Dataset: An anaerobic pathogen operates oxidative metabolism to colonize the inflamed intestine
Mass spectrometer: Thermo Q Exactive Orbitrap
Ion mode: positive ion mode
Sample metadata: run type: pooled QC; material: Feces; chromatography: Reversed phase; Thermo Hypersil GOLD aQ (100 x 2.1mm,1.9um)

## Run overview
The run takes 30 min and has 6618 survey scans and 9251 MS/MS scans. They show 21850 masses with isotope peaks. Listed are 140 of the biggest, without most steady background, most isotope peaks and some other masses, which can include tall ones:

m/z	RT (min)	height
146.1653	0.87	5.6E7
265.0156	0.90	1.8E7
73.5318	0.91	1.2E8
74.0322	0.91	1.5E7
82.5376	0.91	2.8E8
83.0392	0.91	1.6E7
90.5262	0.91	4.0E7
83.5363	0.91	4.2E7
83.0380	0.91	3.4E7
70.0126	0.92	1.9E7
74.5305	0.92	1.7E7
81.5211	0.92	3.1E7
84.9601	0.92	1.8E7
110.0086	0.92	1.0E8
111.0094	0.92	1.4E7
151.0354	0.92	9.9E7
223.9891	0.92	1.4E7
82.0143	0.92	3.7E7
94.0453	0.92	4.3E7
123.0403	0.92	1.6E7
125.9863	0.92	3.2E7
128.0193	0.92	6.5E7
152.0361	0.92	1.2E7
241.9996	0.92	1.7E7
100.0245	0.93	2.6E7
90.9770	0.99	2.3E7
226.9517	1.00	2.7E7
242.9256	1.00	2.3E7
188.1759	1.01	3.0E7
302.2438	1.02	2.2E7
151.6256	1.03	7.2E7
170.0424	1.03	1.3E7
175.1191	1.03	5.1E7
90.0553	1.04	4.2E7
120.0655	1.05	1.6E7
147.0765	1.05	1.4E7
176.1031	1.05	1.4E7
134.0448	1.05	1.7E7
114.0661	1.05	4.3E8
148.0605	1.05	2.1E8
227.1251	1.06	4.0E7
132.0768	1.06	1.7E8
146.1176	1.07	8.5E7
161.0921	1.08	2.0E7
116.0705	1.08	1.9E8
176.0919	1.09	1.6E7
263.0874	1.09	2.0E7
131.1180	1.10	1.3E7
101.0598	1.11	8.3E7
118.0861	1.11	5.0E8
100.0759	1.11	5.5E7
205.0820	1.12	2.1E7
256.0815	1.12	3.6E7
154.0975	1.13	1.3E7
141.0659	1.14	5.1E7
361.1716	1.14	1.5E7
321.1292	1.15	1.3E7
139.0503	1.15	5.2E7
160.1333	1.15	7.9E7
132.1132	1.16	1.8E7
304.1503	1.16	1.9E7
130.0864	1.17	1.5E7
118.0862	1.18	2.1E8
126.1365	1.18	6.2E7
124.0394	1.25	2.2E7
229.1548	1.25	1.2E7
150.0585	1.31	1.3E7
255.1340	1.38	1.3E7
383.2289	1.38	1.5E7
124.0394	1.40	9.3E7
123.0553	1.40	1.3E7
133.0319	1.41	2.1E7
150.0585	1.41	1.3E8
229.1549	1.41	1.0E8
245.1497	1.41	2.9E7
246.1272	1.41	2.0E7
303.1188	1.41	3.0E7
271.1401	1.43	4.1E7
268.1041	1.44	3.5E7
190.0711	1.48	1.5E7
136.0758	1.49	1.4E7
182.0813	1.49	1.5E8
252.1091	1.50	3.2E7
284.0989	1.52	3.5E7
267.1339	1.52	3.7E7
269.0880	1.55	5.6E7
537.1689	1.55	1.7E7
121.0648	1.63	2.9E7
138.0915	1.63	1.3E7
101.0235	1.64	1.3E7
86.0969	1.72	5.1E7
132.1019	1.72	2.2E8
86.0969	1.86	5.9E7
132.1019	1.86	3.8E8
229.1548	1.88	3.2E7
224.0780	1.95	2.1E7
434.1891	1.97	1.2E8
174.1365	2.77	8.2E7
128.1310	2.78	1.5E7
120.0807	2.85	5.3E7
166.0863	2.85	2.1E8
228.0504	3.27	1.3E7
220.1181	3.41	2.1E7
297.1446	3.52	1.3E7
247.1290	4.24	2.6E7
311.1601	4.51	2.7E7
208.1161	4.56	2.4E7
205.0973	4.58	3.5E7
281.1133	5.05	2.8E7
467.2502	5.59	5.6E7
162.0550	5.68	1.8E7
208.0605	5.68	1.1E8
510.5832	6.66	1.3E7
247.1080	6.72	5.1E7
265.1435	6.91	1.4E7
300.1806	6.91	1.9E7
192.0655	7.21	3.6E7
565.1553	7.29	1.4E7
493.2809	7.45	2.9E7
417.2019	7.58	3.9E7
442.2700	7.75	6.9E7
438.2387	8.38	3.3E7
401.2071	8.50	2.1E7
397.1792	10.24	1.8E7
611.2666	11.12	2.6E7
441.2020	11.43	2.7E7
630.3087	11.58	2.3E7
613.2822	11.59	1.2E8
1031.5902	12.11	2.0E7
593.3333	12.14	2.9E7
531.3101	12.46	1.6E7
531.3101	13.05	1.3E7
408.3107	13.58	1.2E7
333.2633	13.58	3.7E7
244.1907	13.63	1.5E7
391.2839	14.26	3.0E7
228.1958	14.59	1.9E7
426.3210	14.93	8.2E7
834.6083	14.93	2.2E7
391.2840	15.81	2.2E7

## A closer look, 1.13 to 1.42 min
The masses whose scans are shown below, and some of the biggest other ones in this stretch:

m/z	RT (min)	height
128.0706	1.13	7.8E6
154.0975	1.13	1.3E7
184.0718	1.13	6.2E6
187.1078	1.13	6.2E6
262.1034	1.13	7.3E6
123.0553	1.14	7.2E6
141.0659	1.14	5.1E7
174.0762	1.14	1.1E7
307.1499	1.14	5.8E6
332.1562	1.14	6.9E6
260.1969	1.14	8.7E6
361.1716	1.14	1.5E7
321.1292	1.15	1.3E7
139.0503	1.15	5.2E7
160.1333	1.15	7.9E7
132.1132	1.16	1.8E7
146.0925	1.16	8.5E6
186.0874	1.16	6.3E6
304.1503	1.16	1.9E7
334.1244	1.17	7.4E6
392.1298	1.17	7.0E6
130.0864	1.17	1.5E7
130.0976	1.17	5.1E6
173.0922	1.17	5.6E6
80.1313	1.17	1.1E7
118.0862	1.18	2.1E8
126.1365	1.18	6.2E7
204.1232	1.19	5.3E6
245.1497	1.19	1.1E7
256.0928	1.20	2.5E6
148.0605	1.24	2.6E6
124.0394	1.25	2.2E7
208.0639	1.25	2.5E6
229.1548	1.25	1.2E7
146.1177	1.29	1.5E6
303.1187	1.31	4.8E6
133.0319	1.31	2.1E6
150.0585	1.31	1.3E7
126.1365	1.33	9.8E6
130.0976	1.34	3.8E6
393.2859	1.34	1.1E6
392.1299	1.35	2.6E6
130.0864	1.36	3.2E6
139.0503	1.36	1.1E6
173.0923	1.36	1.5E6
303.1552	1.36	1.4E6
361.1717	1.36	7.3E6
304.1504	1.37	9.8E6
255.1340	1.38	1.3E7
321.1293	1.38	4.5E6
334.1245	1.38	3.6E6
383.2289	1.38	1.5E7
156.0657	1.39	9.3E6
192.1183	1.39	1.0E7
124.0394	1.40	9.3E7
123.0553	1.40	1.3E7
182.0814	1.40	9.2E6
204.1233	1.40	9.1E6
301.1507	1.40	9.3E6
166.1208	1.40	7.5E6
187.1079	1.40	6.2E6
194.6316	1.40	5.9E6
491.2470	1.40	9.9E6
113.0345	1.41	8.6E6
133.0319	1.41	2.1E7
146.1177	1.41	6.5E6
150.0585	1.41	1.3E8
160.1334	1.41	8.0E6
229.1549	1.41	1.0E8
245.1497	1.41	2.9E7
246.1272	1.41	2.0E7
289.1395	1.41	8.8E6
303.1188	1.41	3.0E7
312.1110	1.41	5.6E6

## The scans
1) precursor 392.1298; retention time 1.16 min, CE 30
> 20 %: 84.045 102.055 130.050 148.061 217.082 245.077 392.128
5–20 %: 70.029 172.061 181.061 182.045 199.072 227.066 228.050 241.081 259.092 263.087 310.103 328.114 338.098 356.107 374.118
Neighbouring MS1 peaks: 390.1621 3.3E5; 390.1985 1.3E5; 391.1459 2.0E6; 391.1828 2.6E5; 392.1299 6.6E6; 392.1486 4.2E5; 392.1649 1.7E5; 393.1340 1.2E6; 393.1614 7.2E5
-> Tentatively Asp-Glu-Glu, NC(CC(=O)O)C(=O)NC(CCC(=O)O)C(=O)NC(CCC(=O)O)C(=O)O or a related isomer (C14H21N3O10, [M+H]+). Estimated probability 0.51.
Assigned peaks: 70.029: C3H4NO+; 84.045: C4H6NO+; 102.055: C4H8NO2+; 130.050: C5H8NO3+; 148.061: C5H10NO4+; 172.061: C7H10NO4+; 181.061: C8H9N2O3+; 182.045: C8H8NO4+; 199.072: C8H11N2O4+ (loss of C6H11NO6); 217.082: C8H13N2O5+ (loss of C6H9NO5); 227.066: C9H11N2O5+ (loss of C5H11NO5); 228.050: C9H10NO6+ (loss of C5H12N2O4); 241.081: C10H13N2O5+ (loss of C4H9NO5); 245.077: C9H13N2O6+ (loss of C5H9NO4); 259.092: C10H15N2O6+ (loss of C4H7NO4); 263.087: C9H15N2O7+ (loss of C5H7NO3); 310.103: C13H16N3O6+; 328.114: C13H18N3O7+ (loss of CH2O2 + H2O); 338.098: C14H16N3O7+ (loss of 3 H2O); 392.128: precursor
Ranked candidates for C14H21N3O10 [M+H]+: 29% Asp-Glu-Glu, NC(CC(=O)O)C(=O)NC(CCC(=O)O)C(=O)NC(CCC(=O)O)C(=O)O; 71% not listed

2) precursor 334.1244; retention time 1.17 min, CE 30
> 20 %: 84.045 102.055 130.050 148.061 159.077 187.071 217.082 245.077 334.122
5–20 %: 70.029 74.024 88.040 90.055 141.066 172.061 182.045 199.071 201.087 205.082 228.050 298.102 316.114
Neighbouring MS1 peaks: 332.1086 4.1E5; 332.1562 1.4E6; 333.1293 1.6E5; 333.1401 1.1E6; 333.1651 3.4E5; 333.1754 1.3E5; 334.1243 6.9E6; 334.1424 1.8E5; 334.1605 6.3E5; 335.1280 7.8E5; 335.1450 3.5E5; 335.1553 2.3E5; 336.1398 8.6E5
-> Tentatively Asp-Glu-Ala, CC(NC(=O)C(CCC(=O)O)NC(=O)C(N)CC(=O)O)C(=O)O or a related isomer (C12H19N3O8, [M+H]+). Estimated probability 0.51.
Assigned peaks: 70.029: C3H4NO+; 74.024: C2H4NO2+; 84.045: C4H6NO+; 88.040: C3H6NO2+; 90.055: C3H8NO2+; 102.055: C4H8NO2+; 130.050: C5H8NO3+; 141.066: C6H9N2O2+ (loss of C6H11NO6); 148.061: C5H10NO4+ (loss of C7H10N2O4); 159.077: C6H11N2O3+ (loss of C6H9NO5); 172.061: C7H10NO4+ (loss of C5H10N2O4); 182.045: C8H8NO4+ (loss of C4H12N2O4); 187.071: C7H11N2O4+ (loss of C5H9NO4); 199.071: C8H11N2O4+ (loss of C4H9NO4); 201.087: C8H13N2O4+ (loss of C4H7NO4); 205.082: C7H13N2O5+ (loss of C5H7NO3); 217.082: C8H13N2O5+ (loss of C4H7NO3); 228.050: C9H10NO6+ (loss of C3H10N2O2); 245.077: C9H13N2O6+ (loss of C3H7NO2); 316.114: C12H18N3O7+ (loss of H2O); 334.122: precursor

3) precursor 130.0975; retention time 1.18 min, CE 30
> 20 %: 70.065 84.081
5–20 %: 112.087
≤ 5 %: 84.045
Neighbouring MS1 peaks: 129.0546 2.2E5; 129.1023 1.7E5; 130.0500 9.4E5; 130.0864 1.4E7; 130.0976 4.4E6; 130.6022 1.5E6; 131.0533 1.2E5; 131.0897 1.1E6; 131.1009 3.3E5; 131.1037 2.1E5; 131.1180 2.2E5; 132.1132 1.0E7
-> Composition C5H12N3O+; not identified further. The spectrum may be mixed.

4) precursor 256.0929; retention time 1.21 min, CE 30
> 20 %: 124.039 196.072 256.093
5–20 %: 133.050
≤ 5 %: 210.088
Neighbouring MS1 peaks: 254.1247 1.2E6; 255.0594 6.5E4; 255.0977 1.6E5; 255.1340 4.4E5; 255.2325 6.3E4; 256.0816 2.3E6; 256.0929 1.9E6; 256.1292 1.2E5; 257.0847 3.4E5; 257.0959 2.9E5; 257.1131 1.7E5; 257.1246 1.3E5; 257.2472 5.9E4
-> Best ion formula, uncertain: C10H14N3O5+. Estimated probability 0.85. The spectrum may be mixed.
Assigned peaks: 124.039: C6H6NO2+ (loss of C4H8N2O3); 133.050: C5H9O4+ (loss of C5H5N3O); 196.072: C8H10N3O3+ (loss of C2H4O2); 210.088: C9H12N3O3+ (loss of CH2O2); 256.093: precursor

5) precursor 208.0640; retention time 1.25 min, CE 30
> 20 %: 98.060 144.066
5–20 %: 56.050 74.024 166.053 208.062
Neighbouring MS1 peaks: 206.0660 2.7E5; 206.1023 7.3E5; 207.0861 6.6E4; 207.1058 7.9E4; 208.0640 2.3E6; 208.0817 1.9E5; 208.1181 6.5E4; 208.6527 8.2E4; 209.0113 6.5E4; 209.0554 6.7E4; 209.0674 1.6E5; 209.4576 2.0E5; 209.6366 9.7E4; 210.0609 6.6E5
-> Tentatively N-Acetylmethionine sulfoxide, CC(=O)NC(CCS(C)=O)C(=O)O (C7H13NO4S, [M+H]+). Estimated probability 0.65. Class: Carboxylic acids and derivatives.
Assigned peaks: 56.050: C3H6N+ (loss of C4H8O4S); 74.024: C2H4NO2+ (loss of C5H10O2S); 98.060: C5H8NO+ (loss of C2H6O3S); 144.066: C6H10NO3+ (loss of CH4OS); 166.053: C5H12NO3S+ (loss of C2H2O); 208.062: precursor
Ranked candidates for C7H13NO4S [M+H]+: 65% N-Acetylmethionine sulfoxide, CC(=O)NC(CCS(C)=O)C(=O)O; 35% not listed

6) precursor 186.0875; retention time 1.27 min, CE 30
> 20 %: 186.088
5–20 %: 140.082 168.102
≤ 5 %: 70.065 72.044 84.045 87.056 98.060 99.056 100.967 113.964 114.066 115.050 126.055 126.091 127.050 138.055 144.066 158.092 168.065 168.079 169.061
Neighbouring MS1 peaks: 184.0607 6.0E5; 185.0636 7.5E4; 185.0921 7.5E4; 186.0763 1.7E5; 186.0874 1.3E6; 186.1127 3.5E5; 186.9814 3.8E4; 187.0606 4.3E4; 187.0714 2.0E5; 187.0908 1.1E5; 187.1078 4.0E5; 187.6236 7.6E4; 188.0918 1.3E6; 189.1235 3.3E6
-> Composition C7H12N3O3+; not identified further. Estimated probability 0.98.
Assigned peaks: 70.065: C4H8N+ (loss of C3H4N2O3); 72.044: C3H6NO+ (loss of C4H6N2O2); 84.045: C4H6NO+ (loss of C3H6N2O2); 87.056: C3H7N2O+ (loss of C4H5NO2); 98.060: C5H8NO+ (loss of C2H4N2O2); 99.056: C4H7N2O+ (loss of C3H5NO2); 114.066: C4H8N3O+ (loss of C3H4O2); 115.050: C4H7N2O2+ (loss of C3H5NO); 126.055: C6H8NO2+ (loss of CH4N2O); 127.050: C5H7N2O2+ (loss of C2H5NO); 140.082: C6H10N3O+ (loss of CH2O2); 144.066: C6H10NO3+ (loss of CH2N2); 158.092: C6H12N3O2+ (loss of CO); 169.061: C7H9N2O3+ (loss of NH3); 186.088: precursor

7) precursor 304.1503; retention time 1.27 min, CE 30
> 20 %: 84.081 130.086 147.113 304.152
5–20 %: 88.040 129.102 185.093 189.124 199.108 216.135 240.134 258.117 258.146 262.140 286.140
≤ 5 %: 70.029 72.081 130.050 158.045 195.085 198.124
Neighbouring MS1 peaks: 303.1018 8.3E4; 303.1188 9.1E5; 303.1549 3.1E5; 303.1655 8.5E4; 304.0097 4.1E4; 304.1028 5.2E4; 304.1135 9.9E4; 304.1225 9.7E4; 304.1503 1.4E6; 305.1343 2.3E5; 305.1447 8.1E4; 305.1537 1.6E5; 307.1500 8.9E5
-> Likely formula C12H21N3O6 ([M+H]+, ion C12H22N3O6+). Estimated probability 0.98.
Assigned peaks: 70.029: C3H4NO+; 72.081: C4H10N+; 84.081: C5H10N+; 88.040: C3H6NO2+; 129.102: C6H13N2O+ (loss of C6H9NO5); 130.050: C5H8NO3+ (loss of C7H14N2O3); 130.086: C6H12NO2+ (loss of C6H10N2O4); 147.113: C6H15N2O2+ (loss of C6H7NO4); 158.045: C6H8NO4+ (loss of C6H14N2O2); 185.093: C8H13N2O3+ (loss of C4H9NO3); 189.124: C8H17N2O3+ (loss of C4H5NO3); 198.124: C9H16N3O2+ (loss of C3H6O4); 199.108: C9H15N2O3+ (loss of C3H7NO3); 216.135: C9H18N3O3+ (loss of C3H4O3); 240.134: C11H18N3O3+ (loss of CH2O2 + H2O); 262.140: C10H20N3O5+ (loss of C2H2O); 286.140: C12H20N3O5+ (loss of H2O); 304.152: precursor

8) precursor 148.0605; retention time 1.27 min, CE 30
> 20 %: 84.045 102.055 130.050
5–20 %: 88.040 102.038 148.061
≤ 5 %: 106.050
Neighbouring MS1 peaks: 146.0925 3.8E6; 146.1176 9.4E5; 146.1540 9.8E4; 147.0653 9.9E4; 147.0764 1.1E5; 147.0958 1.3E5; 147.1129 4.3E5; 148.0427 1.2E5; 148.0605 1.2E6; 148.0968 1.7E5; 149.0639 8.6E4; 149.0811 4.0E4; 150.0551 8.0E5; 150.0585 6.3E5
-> glutamic acid, C5H9NO4, [M+H]+, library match (level 2). SMILES NC(CCC(=O)O)C(=O)O.
Assigned peaks: 84.045: C4H6NO+ (loss of CH2O2 + H2O); 102.055: C4H8NO2+ (loss of CH2O2); 130.050: C5H8NO3+ (loss of H2O); 148.061: precursor

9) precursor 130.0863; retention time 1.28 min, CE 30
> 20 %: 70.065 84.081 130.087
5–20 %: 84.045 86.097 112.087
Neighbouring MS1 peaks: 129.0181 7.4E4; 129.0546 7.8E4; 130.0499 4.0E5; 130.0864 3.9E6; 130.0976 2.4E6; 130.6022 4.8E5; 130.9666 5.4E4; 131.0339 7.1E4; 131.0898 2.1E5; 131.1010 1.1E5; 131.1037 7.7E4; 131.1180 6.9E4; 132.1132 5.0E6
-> Composition C6H12NO2+; not identified further. Estimated probability 1.00.
Assigned peaks: 70.065: C4H8N+ (loss of C2H4O2); 84.045: C4H6NO+ (loss of C2H6O); 84.081: C5H10N+ (loss of CH2O2); 86.097: C5H12N+ (loss of CO2); 130.087: precursor

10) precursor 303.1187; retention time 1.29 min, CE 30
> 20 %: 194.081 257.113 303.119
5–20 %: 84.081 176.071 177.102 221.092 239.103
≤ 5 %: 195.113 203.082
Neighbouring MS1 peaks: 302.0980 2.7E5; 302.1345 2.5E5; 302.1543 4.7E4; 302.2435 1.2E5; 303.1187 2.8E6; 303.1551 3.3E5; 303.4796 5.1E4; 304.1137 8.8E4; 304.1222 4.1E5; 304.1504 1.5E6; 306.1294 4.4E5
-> Composition C12H19N2O7+; not identified further. Estimated probability 1.00.
Assigned peaks: 84.081: C5H10N+; 176.071: C10H10NO2+; 177.102: C10H13N2O+ (loss of C2H6O6); 194.081: C10H12NO3+ (loss of C2H7NO4); 195.113: C10H15N2O2+ (loss of C2H4O5); 203.082: C11H11N2O2+; 221.092: C11H13N2O3+; 239.103: C11H15N2O4+ (loss of CH2O2 + H2O); 257.113: C11H17N2O5+ (loss of CH2O2); 303.119: precursor

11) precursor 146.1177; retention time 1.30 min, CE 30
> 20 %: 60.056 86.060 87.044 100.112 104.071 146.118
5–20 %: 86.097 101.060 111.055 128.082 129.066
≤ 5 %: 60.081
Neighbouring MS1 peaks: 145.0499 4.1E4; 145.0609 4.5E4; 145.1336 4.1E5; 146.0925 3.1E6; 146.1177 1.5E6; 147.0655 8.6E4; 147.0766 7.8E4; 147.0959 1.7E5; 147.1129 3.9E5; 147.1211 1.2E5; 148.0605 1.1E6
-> Composition C7H16NO2+; not identified further. Estimated probability 1.00.
Assigned peaks: 60.081: C3H10N+ (loss of C4H6O2); 86.060: C4H8NO+ (loss of C3H8O); 86.097: C5H12N+ (loss of C2H4O2); 87.044: C4H7O2+ (loss of C3H9N); 100.112: C6H14N+ (loss of CH2O2); 101.060: C5H9O2+ (loss of C2H7N); 104.071: C4H10NO2+ (loss of C3H6); 146.118: precursor

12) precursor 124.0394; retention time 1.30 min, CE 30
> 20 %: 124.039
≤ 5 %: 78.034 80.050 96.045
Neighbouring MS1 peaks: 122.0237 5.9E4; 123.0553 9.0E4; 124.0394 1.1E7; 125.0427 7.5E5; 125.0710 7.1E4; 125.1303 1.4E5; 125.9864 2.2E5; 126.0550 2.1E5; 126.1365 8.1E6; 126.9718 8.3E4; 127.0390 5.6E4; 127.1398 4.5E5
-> Likely nicotinic acid, O=C(O)c1cccnc1 (C6H5NO2, [M+H]+). Estimated probability 0.88. Class: Pyridines and derivatives.
Assigned peaks: 78.034: C5H4N+ (loss of CH2O2); 80.050: C5H6N+ (loss of CO2); 96.045: C5H6NO+ (loss of CO); 124.039: precursor
Ranked candidates for C6H5NO2 [M+H]+: 88% nicotinic acid, O=C(O)c1cccnc1; 12% not listed

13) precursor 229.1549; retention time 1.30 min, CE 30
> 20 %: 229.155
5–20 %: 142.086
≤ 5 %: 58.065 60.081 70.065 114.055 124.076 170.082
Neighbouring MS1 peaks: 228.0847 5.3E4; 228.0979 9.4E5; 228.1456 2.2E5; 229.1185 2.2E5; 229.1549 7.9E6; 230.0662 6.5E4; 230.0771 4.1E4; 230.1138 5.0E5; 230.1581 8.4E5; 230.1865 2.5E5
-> Composition C11H21N2O3+; not identified further. Possibly formed in the source. Estimated probability 0.99.
Assigned peaks: 58.065: C3H8N+ (loss of C8H13NO3); 60.081: C3H10N+ (loss of C8H11NO3); 70.065: C4H8N+ (loss of C7H13NO3); 114.055: C5H8NO2+ (loss of C6H13NO); 124.076: C7H10NO+ (loss of C4H11NO2); 142.086: C7H12NO2+ (loss of C4H9NO); 170.082: C8H12NO3+ (loss of C3H9N); 229.155: precursor

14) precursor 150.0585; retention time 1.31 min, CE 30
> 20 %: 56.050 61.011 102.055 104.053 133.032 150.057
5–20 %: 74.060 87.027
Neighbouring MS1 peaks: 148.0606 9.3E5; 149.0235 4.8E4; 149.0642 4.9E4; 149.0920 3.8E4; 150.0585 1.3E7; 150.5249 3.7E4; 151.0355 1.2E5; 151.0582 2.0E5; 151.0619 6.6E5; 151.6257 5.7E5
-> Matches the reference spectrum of Methionine. Formula C5H11NO2S, ion [M+H]+, structure CSCCC(N)C(=O)O.
Assigned peaks: 56.050: C3H6N+ (loss of C2H6O2S); 61.011: C2H5S+ (loss of C3H7NO2); 74.060: C3H8NO+ (loss of C2H4OS); 87.027: C4H7S+ (loss of CH5NO2); 102.055: C4H8NO2+ (loss of CH4S); 104.053: C4H10NS+ (loss of CH2O2); 133.032: C5H9O2S+ (loss of NH3); 150.057: precursor

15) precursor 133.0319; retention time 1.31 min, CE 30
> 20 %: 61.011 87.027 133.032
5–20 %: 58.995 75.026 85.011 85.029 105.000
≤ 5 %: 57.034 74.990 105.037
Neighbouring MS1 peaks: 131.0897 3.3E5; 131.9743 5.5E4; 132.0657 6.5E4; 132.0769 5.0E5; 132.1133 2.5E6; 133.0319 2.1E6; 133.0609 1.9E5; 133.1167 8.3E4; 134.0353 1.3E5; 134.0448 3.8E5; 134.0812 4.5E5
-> Comes out with scan 14, and together they fit one molecule, C5H11NO2S, as [M+H]+ there and [M+H-NH3]+ here. That would make the ion C5H9O2S+.
Assigned peaks: 57.034: C3H5O+ (loss of C2H4OS); 58.995: C2H3S+ (loss of C3H6O2); 61.011: C2H5S+ (loss of C3H4O2); 74.990: C2H3OS+ (loss of C3H6O); 75.026: C3H7S+ (loss of C2H2O2); 85.011: C4H5S+ (loss of CH4O2); 85.029: C4H5O2+ (loss of CH4S); 87.027: C4H7S+ (loss of CH2O2); 105.000: C3H5O2S+ (loss of C2H4); 105.037: C4H9OS+ (loss of CO); 133.032: precursor

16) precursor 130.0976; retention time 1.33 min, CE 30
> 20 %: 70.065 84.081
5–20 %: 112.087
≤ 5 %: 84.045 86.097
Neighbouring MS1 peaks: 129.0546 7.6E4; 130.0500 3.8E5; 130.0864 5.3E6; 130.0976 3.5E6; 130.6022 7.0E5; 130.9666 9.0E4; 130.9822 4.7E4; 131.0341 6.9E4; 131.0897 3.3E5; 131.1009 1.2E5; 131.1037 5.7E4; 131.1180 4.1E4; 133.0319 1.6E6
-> Composition C5H12N3O+; not identified further. The spectrum may be mixed.

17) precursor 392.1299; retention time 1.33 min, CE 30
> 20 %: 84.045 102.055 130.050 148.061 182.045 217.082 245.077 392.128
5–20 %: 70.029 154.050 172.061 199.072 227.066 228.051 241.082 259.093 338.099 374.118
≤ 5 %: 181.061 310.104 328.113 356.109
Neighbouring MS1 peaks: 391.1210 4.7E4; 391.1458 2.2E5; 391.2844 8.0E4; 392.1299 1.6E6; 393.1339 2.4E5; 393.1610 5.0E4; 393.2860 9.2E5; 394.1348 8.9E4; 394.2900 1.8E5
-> Tentatively Asp-Glu-Glu, NC(CC(=O)O)C(=O)NC(CCC(=O)O)C(=O)NC(CCC(=O)O)C(=O)O or a related isomer (C14H21N3O10, [M+H]+). Estimated probability 0.51.
Assigned peaks: 70.029: C3H4NO+; 84.045: C4H6NO+; 102.055: C4H8NO2+; 130.050: C5H8NO3+; 148.061: C5H10NO4+; 154.050: C7H8NO3+; 172.061: C7H10NO4+; 181.061: C8H9N2O3+; 182.045: C8H8NO4+; 199.072: C8H11N2O4+ (loss of C6H11NO6); 217.082: C8H13N2O5+ (loss of C6H9NO5); 227.066: C9H11N2O5+ (loss of C5H11NO5); 228.051: C9H10NO6+ (loss of C5H12N2O4); 241.082: C10H13N2O5+ (loss of C4H9NO5); 245.077: C9H13N2O6+ (loss of C5H9NO4); 259.093: C10H15N2O6+ (loss of C4H7NO4); 310.104: C13H16N3O6+; 328.113: C13H18N3O7+ (loss of CH2O2 + H2O); 338.099: C14H16N3O7+ (loss of 3 H2O); 356.109: C14H18N3O8+ (loss of 2 H2O); 392.128: precursor
Ranked candidates for C14H21N3O10 [M+H]+: 29% Asp-Glu-Glu, NC(CC(=O)O)C(=O)NC(CCC(=O)O)C(=O)NC(CCC(=O)O)C(=O)O; 71% not listed

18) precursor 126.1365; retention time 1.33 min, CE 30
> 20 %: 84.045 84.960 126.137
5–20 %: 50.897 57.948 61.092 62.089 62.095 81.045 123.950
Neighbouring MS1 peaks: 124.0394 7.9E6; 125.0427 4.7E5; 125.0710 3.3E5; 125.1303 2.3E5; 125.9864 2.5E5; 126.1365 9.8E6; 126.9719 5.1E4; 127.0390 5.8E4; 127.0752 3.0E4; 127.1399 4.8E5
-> Not annotated.

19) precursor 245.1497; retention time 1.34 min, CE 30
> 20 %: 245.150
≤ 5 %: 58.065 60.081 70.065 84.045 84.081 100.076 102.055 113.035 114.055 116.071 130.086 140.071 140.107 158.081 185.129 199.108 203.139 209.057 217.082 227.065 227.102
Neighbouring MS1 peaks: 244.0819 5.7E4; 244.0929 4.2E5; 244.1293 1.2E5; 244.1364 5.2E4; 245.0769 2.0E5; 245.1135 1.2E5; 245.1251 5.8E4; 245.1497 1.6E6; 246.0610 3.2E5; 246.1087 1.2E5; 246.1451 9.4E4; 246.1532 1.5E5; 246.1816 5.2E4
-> Composition C11H21N2O4+; not identified further. Estimated probability 1.00.
Assigned peaks: 58.065: C3H8N+ (loss of C8H13NO4); 60.081: C3H10N+ (loss of C8H11NO4); 70.065: C4H8N+ (loss of C7H13NO4); 84.045: C4H6NO+ (loss of C7H15NO3); 84.081: C5H10N+ (loss of C6H11NO4); 100.076: C5H10NO+ (loss of C6H11NO3); 102.055: C4H8NO2+ (loss of C7H13NO2); 113.035: C4H5N2O2+ (loss of C7H16O2); 114.055: C5H8NO2+ (loss of C6H13NO2); 116.071: C5H10NO2+ (loss of C6H11NO2); 130.086: C6H12NO2+ (loss of C5H9NO2); 140.071: C7H10NO2+ (loss of C4H11NO2); 140.107: C8H14NO+ (loss of C3H7NO3); 158.081: C7H12NO3+ (loss of C4H9NO); 185.129: C9H17N2O2+ (loss of C2H4O2); 199.108: C9H15N2O3+ (loss of C2H6O); 203.139: C9H19N2O3+ (loss of C2H2O); 245.150: precursor

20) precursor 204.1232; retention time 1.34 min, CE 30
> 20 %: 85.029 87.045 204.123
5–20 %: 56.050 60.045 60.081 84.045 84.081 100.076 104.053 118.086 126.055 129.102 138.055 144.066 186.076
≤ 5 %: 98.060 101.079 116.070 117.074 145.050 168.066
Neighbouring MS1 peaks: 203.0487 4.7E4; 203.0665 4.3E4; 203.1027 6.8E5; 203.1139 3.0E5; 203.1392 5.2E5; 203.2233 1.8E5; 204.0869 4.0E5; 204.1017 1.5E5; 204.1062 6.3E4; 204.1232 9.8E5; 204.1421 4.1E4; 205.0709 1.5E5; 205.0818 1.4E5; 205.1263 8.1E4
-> Composition C9H18NO4+; not identified further. Estimated probability 0.96.
Assigned peaks: 56.050: C3H6N+ (loss of C6H12O4); 60.045: C2H6NO+ (loss of C7H12O3); 60.081: C3H10N+ (loss of C6H8O4); 84.045: C4H6NO+ (loss of C5H12O3); 84.081: C5H10N+ (loss of C4H8O4); 85.029: C4H5O2+ (loss of C5H13NO2); 87.045: C4H7O2+ (loss of C5H11NO2); 98.060: C5H8NO+ (loss of C4H10O3); 100.076: C5H10NO+ (loss of C4H8O3); 116.070: C5H10NO2+ (loss of C4H8O2); 118.086: C5H12NO2+ (loss of C4H6O2); 126.055: C6H8NO2+; 138.055: C7H8NO2+; 144.066: C6H10NO3+ (loss of C3H8O); 145.050: C6H9O4+ (loss of C3H9N); 204.123: precursor

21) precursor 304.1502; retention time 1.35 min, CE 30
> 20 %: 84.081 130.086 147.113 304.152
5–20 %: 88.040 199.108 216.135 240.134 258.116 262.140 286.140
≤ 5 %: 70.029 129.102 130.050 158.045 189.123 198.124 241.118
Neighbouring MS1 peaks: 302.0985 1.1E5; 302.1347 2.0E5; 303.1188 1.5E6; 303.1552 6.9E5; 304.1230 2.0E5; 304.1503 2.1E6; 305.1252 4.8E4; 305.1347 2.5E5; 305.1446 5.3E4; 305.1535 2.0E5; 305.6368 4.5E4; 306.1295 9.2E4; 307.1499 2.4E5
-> Likely formula C12H21N3O6 ([M+H]+, ion C12H22N3O6+). Estimated probability 0.99. Class: Carboxylic acids and derivatives.
Assigned peaks: 70.029: C3H4NO+; 84.081: C5H10N+; 88.040: C3H6NO2+; 129.102: C6H13N2O+ (loss of C6H9NO5); 130.050: C5H8NO3+ (loss of C7H14N2O3); 130.086: C6H12NO2+ (loss of C6H10N2O4); 147.113: C6H15N2O2+ (loss of C6H7NO4); 158.045: C6H8NO4+ (loss of C6H14N2O2); 189.123: C8H17N2O3+ (loss of C4H5NO3); 198.124: C9H16N3O2+ (loss of C3H6O4); 199.108: C9H15N2O3+ (loss of C3H7NO3); 216.135: C9H18N3O3+ (loss of C3H4O3); 240.134: C11H18N3O3+ (loss of CH2O2 + H2O); 241.118: C11H17N2O4+ (loss of CH5NO2); 262.140: C10H20N3O5+ (loss of C2H2O); 286.140: C12H20N3O5+ (loss of H2O); 304.152: precursor

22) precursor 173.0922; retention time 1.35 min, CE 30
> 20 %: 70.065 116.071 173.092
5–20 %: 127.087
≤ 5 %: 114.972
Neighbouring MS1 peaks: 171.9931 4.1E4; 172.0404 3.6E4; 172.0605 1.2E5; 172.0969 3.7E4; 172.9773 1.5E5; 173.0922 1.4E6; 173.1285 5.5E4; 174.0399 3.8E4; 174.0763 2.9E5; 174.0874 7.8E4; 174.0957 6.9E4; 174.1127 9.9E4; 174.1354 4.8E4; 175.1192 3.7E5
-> Glycyl-L-proline, NCC(=O)N1CCCC1C(=O)O or a close isomer (C7H12N2O3, [M+H]+). Estimated probability 0.90.
Assigned peaks: 70.065: C4H8N+ (loss of C3H5NO3); 116.071: C5H10NO2+ (loss of C2H3NO); 127.087: C6H11N2O+ (loss of CH2O2); 173.092: precursor

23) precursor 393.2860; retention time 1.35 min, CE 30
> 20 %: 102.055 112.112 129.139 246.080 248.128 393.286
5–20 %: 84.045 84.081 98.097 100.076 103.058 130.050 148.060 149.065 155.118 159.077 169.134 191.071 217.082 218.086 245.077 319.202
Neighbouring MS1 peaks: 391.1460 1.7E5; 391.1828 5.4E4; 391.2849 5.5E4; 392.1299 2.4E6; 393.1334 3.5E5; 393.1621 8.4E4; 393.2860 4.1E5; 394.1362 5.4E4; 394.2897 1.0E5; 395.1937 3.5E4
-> Low-mass fragments fit 169.134 C9H17N2O+, 159.077 C6H11N2O3+, 155.118 C8H15N2O+, 148.060 C5H10NO4+, 130.050 C5H8NO3+, 129.139 C7H17N2+, 112.112 C7H14N+, 102.055 C4H8NO2+, 100.076 C5H10NO+, 98.097 C6H12N+, 84.081 C5H10N+. Commonly read as 84.081 (lysine or pipecolate immonium), though other structures fit. The spectrum may be mixed.

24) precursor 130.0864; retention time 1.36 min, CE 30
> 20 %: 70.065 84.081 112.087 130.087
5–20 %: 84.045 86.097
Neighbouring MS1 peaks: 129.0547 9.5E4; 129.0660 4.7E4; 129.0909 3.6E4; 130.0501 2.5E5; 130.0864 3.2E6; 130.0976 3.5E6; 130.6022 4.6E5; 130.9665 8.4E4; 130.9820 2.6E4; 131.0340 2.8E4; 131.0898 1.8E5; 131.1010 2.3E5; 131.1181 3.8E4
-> Likely formula C6H11NO2 ([M+H]+, ion C6H12NO2+). Estimated probability 0.93.
Assigned peaks: 70.065: C4H8N+ (loss of C2H4O2); 84.045: C4H6NO+ (loss of C2H6O); 84.081: C5H10N+ (loss of CH2O2); 86.097: C5H12N+ (loss of CO2); 130.087: precursor
Ranked candidates for C6H11NO2 [M+H]+: 29% Pipecolic acid, O=C(O)C1CCCCN1; 71% not listed

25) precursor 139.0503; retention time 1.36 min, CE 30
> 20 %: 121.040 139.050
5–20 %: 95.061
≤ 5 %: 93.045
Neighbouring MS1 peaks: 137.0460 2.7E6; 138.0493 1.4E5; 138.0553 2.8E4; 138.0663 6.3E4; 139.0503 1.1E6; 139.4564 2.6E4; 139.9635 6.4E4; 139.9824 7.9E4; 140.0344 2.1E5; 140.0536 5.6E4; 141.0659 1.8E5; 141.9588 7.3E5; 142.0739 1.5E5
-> Likely Urocanic acid, O=C(O)C=Cc1cnc[nH]1 (C6H6N2O2, [M+H]+). Estimated probability 0.80.
Assigned peaks: 93.045: C5H5N2+ (loss of CH2O2); 95.061: C5H7N2+ (loss of CO2); 121.040: C6H5N2O+ (loss of H2O); 139.050: precursor
Ranked candidates for C6H6N2O2 [M+H]+: 80% Urocanic acid, O=C(O)C=Cc1cnc[nH]1; 20% not listed

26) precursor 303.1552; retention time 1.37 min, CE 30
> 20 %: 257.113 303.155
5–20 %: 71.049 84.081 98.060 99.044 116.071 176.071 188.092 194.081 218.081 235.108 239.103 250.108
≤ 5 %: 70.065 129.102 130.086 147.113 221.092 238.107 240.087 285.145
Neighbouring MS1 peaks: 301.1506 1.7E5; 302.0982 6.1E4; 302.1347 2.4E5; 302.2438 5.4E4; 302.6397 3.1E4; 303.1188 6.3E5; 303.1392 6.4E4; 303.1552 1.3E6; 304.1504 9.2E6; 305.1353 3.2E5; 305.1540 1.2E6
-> Tentatively Mycosporine glutaminol, COC1=C(NC(CO)CCC(N)=O)CC(O)(CO)CC1=O or a related isomer (C13H22N2O6, [M+H]+). Estimated probability 0.50. Class: Carboxylic acids and derivatives.
Assigned peaks: 70.065: C4H8N+; 71.049: C4H7O+; 84.081: C5H10N+; 98.060: C5H8NO+; 99.044: C5H7O2+; 116.071: C5H10NO2+ (loss of C8H13NO4); 129.102: C6H13N2O+ (loss of C7H10O5); 130.086: C6H12NO2+ (loss of C7H11NO4); 147.113: C6H15N2O2+ (loss of C7H8O4); 176.071: C10H10NO2+; 188.092: C8H14NO4+ (loss of C5H9NO2); 194.081: C10H12NO3+; 218.081: C12H12NO3+; 221.092: C11H13N2O3+; 235.108: C12H15N2O3+; 238.107: C12H16NO4+; 239.103: C11H15N2O4+; 240.087: C11H14NO5+; 250.108: C13H16NO4+ (loss of 2 H2O + NH3); 257.113: C11H17N2O5+ (loss of C2H6O); 285.145: C13H21N2O5+ (loss of H2O); 303.155: precursor

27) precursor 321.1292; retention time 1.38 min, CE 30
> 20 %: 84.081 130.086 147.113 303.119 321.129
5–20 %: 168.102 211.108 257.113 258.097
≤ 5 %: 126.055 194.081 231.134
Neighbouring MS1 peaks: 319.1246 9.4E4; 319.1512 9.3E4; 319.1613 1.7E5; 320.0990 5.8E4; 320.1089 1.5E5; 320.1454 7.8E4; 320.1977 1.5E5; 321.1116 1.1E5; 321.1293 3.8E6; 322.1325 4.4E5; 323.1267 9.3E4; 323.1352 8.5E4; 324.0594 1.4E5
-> Likely formula C12H20N2O8 ([M+H]+, ion C12H21N2O8+). Estimated probability 0.99.
Assigned peaks: 84.081: C5H10N+; 126.055: C6H8NO2+ (loss of C6H13NO6); 130.086: C6H12NO2+ (loss of C6H9NO6); 147.113: C6H15N2O2+ (loss of C6H6O6); 168.102: C9H14NO2+ (loss of C3H7NO6); 194.081: C10H12NO3+; 211.108: C10H15N2O3+ (loss of C2H6O5); 231.134: C10H19N2O4+ (loss of C2H2O4); 257.113: C11H17N2O5+ (loss of CH2O2 + H2O); 258.097: C11H16NO6+ (loss of CH5NO2); 303.119: C12H19N2O7+ (loss of H2O); 321.129: precursor
Ranked candidates for C12H20N2O8 [M+H]+: 16% NC(CCCCNC(=O)C(O)(CC(=O)O)CC(=O)O)C(=O)O; 3% NCCCCC(NC(=O)C(O)(CC(=O)O)CC(=O)O)C(=O)O (in silico); 3% NCCCCC(N)C(=O)OC(=O)CC(O)(CC(=O)O)C(=O)O; 3% NC(CCCCNC(=O)CC(O)(CC(=O)O)C(=O)O)C(=O)O (in silico); 75% not listed

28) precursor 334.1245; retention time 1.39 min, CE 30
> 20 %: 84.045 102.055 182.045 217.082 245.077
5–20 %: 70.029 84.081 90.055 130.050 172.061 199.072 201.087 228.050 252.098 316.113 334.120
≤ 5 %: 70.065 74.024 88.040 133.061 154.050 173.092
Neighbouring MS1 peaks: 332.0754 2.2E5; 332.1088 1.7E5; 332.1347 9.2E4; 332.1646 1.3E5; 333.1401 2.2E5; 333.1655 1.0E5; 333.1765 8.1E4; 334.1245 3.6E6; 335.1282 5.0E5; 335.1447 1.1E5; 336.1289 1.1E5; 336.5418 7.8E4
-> Tentatively Asp-Glu-Ala, CC(NC(=O)C(CCC(=O)O)NC(=O)C(N)CC(=O)O)C(=O)O or a related isomer (C12H19N3O8, [M+H]+). Estimated probability 0.51.
Assigned peaks: 70.029: C3H4NO+; 70.065: C4H8N+; 74.024: C2H4NO2+; 84.045: C4H6NO+; 84.081: C5H10N+; 88.040: C3H6NO2+; 90.055: C3H8NO2+; 102.055: C4H8NO2+; 130.050: C5H8NO3+; 133.061: C4H9N2O3+; 154.050: C7H8NO3+ (loss of C5H12N2O5); 172.061: C7H10NO4+ (loss of C5H10N2O4); 173.092: C7H13N2O3+ (loss of C5H7NO5); 182.045: C8H8NO4+ (loss of C4H12N2O4); 199.072: C8H11N2O4+ (loss of C4H9NO4); 201.087: C8H13N2O4+ (loss of C4H7NO4); 217.082: C8H13N2O5+ (loss of C4H7NO3); 228.050: C9H10NO6+ (loss of C3H10N2O2); 245.077: C9H13N2O6+ (loss of C3H7NO2); 252.098: C11H14N3O4+

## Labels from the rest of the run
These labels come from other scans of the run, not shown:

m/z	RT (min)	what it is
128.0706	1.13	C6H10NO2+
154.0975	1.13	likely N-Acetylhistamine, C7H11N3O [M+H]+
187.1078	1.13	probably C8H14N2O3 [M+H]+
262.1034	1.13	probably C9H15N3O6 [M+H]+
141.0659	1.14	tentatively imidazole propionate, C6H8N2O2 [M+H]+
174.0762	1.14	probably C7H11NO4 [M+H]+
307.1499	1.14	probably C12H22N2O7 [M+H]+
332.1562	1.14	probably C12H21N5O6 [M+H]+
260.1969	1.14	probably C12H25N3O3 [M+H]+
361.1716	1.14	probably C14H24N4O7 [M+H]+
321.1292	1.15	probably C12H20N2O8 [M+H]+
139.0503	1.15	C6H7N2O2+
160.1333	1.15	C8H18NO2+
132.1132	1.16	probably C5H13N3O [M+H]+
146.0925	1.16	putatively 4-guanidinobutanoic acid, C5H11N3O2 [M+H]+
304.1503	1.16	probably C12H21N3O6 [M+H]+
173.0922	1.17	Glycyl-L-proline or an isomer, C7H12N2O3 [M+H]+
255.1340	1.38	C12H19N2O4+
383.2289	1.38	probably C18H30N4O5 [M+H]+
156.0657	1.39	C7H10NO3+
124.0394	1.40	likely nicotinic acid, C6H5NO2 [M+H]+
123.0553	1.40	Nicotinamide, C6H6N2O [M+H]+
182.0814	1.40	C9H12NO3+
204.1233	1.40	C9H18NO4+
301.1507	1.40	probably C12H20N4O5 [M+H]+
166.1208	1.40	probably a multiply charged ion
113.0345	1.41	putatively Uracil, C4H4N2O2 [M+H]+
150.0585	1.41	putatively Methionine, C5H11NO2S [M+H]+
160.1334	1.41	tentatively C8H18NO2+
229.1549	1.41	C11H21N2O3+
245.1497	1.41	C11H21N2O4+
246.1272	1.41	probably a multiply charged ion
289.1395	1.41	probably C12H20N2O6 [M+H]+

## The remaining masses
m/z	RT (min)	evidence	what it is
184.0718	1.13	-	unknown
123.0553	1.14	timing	probably [M+H-H2O]+ of the molecule that gives 141.0659 (tentatively imidazole propionate)
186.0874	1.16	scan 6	C7H12N3O3+
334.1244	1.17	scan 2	tentatively Asp-Glu-Ala or an isomer, C12H19N3O8 [M+H]+
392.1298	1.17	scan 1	tentatively Asp-Glu-Glu or an isomer, C14H21N3O10 [M+H]+
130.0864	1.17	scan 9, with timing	C6H12NO2+, probably an in-source fragment of the molecule that gives 245.1497 (C11H21N2O4+)
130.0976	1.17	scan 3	probably C5H12N3O+ (the spectrum may be mixed)
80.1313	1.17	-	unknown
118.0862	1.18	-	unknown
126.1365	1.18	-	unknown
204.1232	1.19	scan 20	C9H18NO4+
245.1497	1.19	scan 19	C11H21N2O4+
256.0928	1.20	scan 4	tentatively C10H14N3O5+ (the spectrum may be mixed)
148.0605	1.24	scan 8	putatively glutamic acid, C5H9NO4 [M+H]+
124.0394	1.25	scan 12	likely nicotinic acid, C6H5NO2 [M+H]+
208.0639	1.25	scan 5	tentatively N-Acetylmethionine sulfoxide, C7H13NO4S [M+H]+
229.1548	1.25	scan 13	C11H21N2O3+
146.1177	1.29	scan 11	C7H16NO2+
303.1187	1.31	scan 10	C12H19N2O7+
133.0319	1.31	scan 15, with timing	probably [M+H-NH3]+ of the molecule that gives 150.0585 (putatively Methionine)
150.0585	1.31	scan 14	putatively Methionine, C5H11NO2S [M+H]+
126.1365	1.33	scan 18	unknown
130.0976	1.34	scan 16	probably C5H12N3O+ (the spectrum may be mixed)
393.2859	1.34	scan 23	unknown
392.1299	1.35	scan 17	tentatively Asp-Glu-Glu or an isomer, C14H21N3O10 [M+H]+
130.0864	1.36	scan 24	probably C6H11NO2 [M+H]+
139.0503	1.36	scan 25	likely Urocanic acid, C6H6N2O2 [M+H]+
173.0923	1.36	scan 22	Glycyl-L-proline or an isomer, C7H12N2O3 [M+H]+
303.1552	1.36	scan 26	tentatively Mycosporine glutaminol or an isomer, C13H22N2O6 [M+H]+
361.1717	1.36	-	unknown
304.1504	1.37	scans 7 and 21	probably C12H21N3O6 [M+H]+
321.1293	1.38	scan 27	probably C12H20N2O8 [M+H]+
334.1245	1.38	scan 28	tentatively Asp-Glu-Ala or an isomer, C12H19N3O8 [M+H]+
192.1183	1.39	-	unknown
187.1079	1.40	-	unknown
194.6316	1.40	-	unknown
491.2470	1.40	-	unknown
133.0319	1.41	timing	probably [M+H-NH3]+ of the molecule that gives 150.0585 (putatively Methionine)
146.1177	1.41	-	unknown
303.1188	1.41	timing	probably [M+H-H2O]+ of the molecule that gives 321.1293 (C12H20N2O8)
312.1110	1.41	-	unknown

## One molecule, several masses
- At 1.14 min, 2 masses probably come from one molecule, tentatively imidazole propionate (C6H8N2O2): 141.0659 [M+H]+ and 123.0553 [M+H-H2O]+.
- At 1.31 min, 2 masses probably come from one molecule, putatively Methionine (C5H11NO2S): 150.0585 [M+H]+ and 133.0319 [M+H-NH3]+.
- At 1.38 min, 2 masses probably come from one molecule, C12H20N2O8: 321.1293 [M+H]+ and 303.1188 [M+H-H2O]+.
- At 1.41 min, 2 masses probably come from one molecule, putatively Methionine (C5H11NO2S): 150.0585 [M+H]+ and 133.0319 [M+H-NH3]+.